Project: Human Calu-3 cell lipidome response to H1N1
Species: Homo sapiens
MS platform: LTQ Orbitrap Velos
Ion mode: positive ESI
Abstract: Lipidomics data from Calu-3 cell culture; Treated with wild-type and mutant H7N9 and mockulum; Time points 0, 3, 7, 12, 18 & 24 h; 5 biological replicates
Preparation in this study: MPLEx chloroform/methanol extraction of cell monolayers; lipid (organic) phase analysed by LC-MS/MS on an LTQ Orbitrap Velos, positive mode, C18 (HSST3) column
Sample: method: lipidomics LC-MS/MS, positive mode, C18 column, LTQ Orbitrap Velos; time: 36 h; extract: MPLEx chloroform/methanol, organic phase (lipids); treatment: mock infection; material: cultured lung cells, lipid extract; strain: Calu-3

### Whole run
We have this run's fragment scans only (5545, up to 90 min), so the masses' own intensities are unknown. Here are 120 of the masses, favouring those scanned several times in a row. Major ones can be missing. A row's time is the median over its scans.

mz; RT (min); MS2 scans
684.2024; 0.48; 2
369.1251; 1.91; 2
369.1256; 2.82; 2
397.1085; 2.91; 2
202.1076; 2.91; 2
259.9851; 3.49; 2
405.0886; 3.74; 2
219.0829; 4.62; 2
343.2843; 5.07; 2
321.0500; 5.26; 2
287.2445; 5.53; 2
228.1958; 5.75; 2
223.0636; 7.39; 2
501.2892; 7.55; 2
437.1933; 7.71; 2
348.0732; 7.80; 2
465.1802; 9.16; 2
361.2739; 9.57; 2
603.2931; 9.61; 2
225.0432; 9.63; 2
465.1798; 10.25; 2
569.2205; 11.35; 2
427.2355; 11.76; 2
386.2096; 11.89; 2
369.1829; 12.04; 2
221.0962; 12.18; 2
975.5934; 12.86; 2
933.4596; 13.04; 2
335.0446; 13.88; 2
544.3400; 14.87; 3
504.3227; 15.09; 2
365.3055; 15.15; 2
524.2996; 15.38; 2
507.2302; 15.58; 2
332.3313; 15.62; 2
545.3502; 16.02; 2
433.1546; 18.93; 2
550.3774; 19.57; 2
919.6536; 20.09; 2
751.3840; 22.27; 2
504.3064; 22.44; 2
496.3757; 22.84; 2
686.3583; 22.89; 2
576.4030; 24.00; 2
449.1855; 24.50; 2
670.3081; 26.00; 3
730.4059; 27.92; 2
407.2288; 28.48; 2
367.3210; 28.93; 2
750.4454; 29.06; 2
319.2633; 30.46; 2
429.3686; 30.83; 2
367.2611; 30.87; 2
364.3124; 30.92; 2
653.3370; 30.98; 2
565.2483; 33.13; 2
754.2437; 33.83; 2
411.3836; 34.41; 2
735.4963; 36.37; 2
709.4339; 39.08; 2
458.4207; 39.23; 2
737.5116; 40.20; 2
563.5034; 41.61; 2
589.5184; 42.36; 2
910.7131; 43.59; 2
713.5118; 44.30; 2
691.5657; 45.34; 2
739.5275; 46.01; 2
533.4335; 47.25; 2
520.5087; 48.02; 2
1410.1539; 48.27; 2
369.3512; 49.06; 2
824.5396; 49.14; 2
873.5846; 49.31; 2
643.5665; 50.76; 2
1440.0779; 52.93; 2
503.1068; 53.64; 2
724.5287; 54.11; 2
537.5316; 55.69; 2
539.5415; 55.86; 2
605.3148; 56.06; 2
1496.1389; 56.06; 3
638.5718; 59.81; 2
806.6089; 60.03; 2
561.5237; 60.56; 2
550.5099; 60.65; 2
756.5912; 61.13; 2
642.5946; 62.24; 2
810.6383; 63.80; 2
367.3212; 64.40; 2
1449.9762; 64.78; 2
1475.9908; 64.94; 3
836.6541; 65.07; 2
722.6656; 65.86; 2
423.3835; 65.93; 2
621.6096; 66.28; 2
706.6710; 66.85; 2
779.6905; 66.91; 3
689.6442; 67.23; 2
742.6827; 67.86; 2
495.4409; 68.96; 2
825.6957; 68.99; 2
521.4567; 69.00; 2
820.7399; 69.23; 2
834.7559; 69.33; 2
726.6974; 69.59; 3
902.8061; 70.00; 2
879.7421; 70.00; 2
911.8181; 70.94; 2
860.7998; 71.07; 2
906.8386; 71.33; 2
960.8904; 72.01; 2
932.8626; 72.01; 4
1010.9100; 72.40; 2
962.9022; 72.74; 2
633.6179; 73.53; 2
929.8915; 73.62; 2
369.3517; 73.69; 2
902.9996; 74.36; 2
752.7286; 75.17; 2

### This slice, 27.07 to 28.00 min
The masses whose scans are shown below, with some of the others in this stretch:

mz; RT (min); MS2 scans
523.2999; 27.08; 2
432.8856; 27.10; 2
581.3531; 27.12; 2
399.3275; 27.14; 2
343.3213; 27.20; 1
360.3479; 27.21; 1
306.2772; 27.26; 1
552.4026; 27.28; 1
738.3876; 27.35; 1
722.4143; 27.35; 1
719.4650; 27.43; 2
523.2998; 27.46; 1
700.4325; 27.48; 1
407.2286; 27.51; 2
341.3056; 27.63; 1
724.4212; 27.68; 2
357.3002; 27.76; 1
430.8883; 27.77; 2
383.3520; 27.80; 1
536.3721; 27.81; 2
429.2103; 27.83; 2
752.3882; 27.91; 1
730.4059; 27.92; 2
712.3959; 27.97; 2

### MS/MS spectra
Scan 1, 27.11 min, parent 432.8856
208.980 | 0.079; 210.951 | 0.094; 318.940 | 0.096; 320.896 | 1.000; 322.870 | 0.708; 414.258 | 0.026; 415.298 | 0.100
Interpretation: Likely inorganic or metal-containing ion. A better scan would help confirm this.

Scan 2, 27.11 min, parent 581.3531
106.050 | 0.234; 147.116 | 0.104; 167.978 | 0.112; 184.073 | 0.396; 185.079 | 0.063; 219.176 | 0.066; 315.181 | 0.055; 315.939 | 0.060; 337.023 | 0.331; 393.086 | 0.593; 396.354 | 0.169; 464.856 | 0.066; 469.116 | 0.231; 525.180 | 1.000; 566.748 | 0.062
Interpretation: By mass alone: 147.116 C11H15+, 106.050 C3H8NO3+.

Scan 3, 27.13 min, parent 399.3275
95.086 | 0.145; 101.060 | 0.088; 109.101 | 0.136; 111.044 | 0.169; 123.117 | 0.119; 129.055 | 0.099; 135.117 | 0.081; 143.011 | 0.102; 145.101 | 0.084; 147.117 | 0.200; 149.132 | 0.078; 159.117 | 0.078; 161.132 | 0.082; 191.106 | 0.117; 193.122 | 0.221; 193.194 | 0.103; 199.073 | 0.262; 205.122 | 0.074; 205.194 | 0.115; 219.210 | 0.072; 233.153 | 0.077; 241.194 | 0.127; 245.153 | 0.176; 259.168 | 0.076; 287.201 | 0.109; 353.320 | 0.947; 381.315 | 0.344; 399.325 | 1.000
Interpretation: Tentative composition C27H43O2+.

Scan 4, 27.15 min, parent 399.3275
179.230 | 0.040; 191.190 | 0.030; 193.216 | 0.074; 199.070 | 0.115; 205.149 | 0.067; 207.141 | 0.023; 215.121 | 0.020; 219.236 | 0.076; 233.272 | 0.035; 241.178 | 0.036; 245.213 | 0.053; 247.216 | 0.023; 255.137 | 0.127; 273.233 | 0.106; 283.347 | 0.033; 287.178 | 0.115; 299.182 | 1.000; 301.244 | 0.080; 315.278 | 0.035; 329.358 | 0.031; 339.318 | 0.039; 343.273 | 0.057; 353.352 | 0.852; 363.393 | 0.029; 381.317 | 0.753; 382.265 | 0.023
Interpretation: Neutral losses: H2O to 381.317. Tentative composition C27H43O2+. A better scan would help confirm this. Some main peaks are unassigned, so the spectrum may be mixed.

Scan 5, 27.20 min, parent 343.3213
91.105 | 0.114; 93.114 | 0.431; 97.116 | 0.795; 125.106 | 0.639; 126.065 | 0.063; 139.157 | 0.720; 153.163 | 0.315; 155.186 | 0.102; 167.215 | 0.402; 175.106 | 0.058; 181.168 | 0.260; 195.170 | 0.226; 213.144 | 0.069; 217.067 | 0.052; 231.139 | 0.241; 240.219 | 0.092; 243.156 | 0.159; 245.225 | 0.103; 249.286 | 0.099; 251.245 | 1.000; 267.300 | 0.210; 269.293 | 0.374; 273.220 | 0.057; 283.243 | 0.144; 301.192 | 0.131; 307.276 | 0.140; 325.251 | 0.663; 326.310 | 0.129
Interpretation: Tentative composition C21H43O3+. A better scan would help confirm this. Some main peaks are unassigned, so the spectrum may be mixed.

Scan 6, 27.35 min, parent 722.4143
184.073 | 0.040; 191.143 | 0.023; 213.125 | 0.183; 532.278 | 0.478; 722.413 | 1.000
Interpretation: [M+Na]+ of C42H57N3O6; best candidate, uncertain: Antioxidant TH-1790, Cc1cc(C(C)(C)C)c(O)c(C)c1Cn1c(=O)n(Cc2c(C)cc(C(C)(C)C)c(O)c2C)c(=O)n(Cc2c(C)cc(C(C)(C)C)c(O)c2C)c1=O. Likely class: Benzene and substituted derivatives.
Ranked candidates for C42H57N3O6 [M+Na]+:
  Antioxidant TH-1790, Cc1cc(C(C)(C)C)c(O)c(C)c1Cn1c(=O)n(Cc2c(C)cc(C(C)(C)C)c(O)c2C)c(=O)n(Cc2c(C)cc(C(C)(C)C)c(O)c2C)c1=O, p=0.57
  CCc1cc(Cn2c(=O)n(Cc3cc(CC)c(O)c(C(C)(C)C)c3)c(=O)n(Cc3cc(CC)c(O)c(C(C)(C)C)c3)c2=O)cc(C(C)(C)C)c1O, p=0.04
  CC(C)c1cc(Cn2c(=O)n(Cc3cc(C(C)C)c(O)c(C(C)C)c3)c(=O)n(Cc3cc(C(C)C)c(O)c(C(C)C)c3)c2=O)cc(C(C)C)c1O, p=0.04
  none of these, p=0.35

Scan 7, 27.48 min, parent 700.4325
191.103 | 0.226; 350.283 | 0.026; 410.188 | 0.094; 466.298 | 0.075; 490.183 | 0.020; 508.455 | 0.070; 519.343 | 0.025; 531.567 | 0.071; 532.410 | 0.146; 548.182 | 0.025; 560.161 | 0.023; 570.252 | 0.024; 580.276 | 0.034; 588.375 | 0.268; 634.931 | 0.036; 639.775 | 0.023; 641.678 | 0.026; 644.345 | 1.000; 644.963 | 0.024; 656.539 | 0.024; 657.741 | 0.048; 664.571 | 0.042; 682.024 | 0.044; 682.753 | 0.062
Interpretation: Tentative composition C42H58N3O6+. This ion alone may not settle the call.

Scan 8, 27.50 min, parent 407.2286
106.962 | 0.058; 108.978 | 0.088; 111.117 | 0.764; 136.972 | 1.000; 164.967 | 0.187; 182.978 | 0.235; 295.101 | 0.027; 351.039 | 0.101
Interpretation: Likely formula C20H38O4S2 ([M+H]+, ion C20H39O4S2+).
Ranked candidates for C20H38O4S2 [M+H]+:
  CCCCC(CC)COC(=O)CSSCC(=O)OCC(CC)CCCC, p=0.14
  CC(C)CCCCCOC(=O)CSSCC(=O)OCCCCCC(C)C, p=0.12
  octyl 2-[(2-octoxy-2-oxoethyl)disulfanyl]acetate, CCCCCCCCOC(=O)CSSCC(=O)OCCCCCCCC, p=0.06
  none of these, p=0.68

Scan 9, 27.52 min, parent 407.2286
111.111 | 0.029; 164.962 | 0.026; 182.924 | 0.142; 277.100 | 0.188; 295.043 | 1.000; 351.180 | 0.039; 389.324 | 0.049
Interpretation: Ion formula C20H39O4S2+; adduct and structure open. A better scan would help confirm this. Some main peaks are unassigned, so the spectrum may be mixed.

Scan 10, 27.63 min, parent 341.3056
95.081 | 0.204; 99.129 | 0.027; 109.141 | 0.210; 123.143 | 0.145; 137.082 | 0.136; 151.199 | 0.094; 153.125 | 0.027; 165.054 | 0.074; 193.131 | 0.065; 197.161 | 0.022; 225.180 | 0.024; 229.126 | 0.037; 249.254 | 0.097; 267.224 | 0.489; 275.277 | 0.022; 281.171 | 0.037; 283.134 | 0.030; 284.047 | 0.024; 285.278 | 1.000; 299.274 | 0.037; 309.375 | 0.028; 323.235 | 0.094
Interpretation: Tentative composition C21H41O3+.

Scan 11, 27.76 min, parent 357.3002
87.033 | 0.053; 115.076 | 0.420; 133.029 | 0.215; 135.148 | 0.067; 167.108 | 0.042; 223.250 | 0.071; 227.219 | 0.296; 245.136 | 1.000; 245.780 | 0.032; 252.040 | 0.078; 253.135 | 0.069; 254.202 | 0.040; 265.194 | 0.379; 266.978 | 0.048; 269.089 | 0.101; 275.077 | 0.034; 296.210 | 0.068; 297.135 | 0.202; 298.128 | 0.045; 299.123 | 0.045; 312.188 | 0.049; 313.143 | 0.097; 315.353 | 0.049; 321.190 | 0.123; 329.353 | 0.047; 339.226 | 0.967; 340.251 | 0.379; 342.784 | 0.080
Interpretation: Tentative composition C21H41O4+. Some main peaks are unassigned, so the spectrum may be mixed.

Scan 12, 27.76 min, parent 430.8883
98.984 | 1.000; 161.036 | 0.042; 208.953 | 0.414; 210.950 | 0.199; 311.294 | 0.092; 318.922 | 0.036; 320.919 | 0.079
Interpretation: Likely inorganic or metal-containing ion.

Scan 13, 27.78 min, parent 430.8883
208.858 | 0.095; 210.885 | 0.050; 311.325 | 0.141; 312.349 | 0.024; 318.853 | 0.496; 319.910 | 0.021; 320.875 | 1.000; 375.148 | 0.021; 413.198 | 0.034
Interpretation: Likely inorganic or metal-containing ion.

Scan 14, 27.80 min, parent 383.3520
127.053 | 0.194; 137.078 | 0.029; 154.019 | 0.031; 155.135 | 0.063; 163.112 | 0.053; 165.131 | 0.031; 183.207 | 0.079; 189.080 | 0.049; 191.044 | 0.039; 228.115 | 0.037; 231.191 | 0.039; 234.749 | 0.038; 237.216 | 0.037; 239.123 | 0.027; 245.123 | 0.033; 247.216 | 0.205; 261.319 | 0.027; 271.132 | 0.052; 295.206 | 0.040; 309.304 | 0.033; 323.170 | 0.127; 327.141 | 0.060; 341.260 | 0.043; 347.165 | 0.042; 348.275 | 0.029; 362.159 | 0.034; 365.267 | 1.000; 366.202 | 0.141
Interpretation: Ion formula C24H47O3+; adduct and structure open. A better scan would help confirm this.

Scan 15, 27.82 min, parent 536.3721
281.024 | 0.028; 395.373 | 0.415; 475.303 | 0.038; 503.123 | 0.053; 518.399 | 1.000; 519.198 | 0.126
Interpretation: Ion formula C27H55NO7P+; adduct and structure open. A better scan would help confirm this. Some main peaks are unassigned, so the spectrum may be mixed.

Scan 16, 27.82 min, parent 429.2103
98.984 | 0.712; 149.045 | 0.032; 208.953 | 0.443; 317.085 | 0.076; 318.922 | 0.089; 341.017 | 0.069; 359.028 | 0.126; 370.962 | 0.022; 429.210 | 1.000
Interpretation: Likely formula C20H38O4S2 ([M+Na]+, ion C20H38NaO4S2+). This ion alone may not settle the call.

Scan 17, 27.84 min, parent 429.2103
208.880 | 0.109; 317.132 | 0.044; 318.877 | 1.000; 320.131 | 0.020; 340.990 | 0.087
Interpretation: Tentative composition C20H38NaO4S2+. This ion alone may not settle the call. Some main peaks are unassigned, so the spectrum may be mixed.

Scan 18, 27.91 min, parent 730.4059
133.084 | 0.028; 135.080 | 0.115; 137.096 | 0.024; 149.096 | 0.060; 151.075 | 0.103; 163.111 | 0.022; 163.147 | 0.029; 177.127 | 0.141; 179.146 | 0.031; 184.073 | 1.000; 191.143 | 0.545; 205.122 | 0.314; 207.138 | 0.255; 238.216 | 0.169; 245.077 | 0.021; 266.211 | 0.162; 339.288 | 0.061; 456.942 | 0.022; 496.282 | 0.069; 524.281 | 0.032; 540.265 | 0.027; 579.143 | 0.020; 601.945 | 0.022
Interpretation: By mass alone: 149.096 C10H13O+, 135.080 C9H11O+.

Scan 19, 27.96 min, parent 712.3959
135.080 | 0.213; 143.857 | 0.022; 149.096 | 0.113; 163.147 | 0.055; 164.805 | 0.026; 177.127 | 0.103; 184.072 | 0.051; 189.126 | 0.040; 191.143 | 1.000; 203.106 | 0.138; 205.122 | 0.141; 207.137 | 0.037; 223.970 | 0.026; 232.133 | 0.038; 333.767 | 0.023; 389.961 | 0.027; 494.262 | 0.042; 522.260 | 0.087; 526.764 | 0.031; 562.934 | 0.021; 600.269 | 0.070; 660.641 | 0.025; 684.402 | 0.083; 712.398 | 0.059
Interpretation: By mass alone: 149.096 C10H13O+, 135.080 C9H11O+.

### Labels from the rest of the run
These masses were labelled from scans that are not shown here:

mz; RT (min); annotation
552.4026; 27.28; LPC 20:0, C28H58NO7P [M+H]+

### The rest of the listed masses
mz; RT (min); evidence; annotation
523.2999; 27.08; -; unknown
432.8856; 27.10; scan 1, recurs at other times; probably an inorganic or metal-containing ion (perhaps background, or a peak's tail)
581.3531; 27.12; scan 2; unknown
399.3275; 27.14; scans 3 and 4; tentatively C27H43O2+
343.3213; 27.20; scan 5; tentatively C21H43O3+ (the spectrum may be mixed)
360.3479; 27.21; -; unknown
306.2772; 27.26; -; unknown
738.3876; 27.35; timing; probably [M+K]+ of the molecule that gives 722.4143 (tentatively Antioxidant TH-1790), usually a lab contaminant
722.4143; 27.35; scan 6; tentatively Antioxidant TH-1790, C42H57N3O6 [M+Na]+, usually a lab contaminant
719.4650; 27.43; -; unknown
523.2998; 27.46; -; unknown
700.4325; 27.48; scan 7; tentatively C42H58N3O6+
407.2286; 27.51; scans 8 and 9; probably C20H38O4S2 [M+H]+
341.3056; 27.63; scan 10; tentatively C21H41O3+
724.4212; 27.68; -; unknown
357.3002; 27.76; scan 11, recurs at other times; tentatively C21H41O4+ (the spectrum may be mixed) (perhaps background, or a peak's tail)
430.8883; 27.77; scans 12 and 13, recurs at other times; probably an inorganic or metal-containing ion (perhaps background, or a peak's tail)
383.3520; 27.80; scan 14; probably C24H47O3+
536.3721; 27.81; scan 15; probably C27H55NO7P+ (the spectrum may be mixed)
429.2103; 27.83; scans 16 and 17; probably C20H38O4S2 [M+Na]+
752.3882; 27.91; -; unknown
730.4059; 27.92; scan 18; unknown
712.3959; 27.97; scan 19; unknown

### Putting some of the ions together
- At 27.35 min, 2 masses probably come from one molecule, tentatively Antioxidant TH-1790 (C42H57N3O6), usually a lab contaminant: 722.4143 [M+Na]+ and 738.3876 [M+K]+.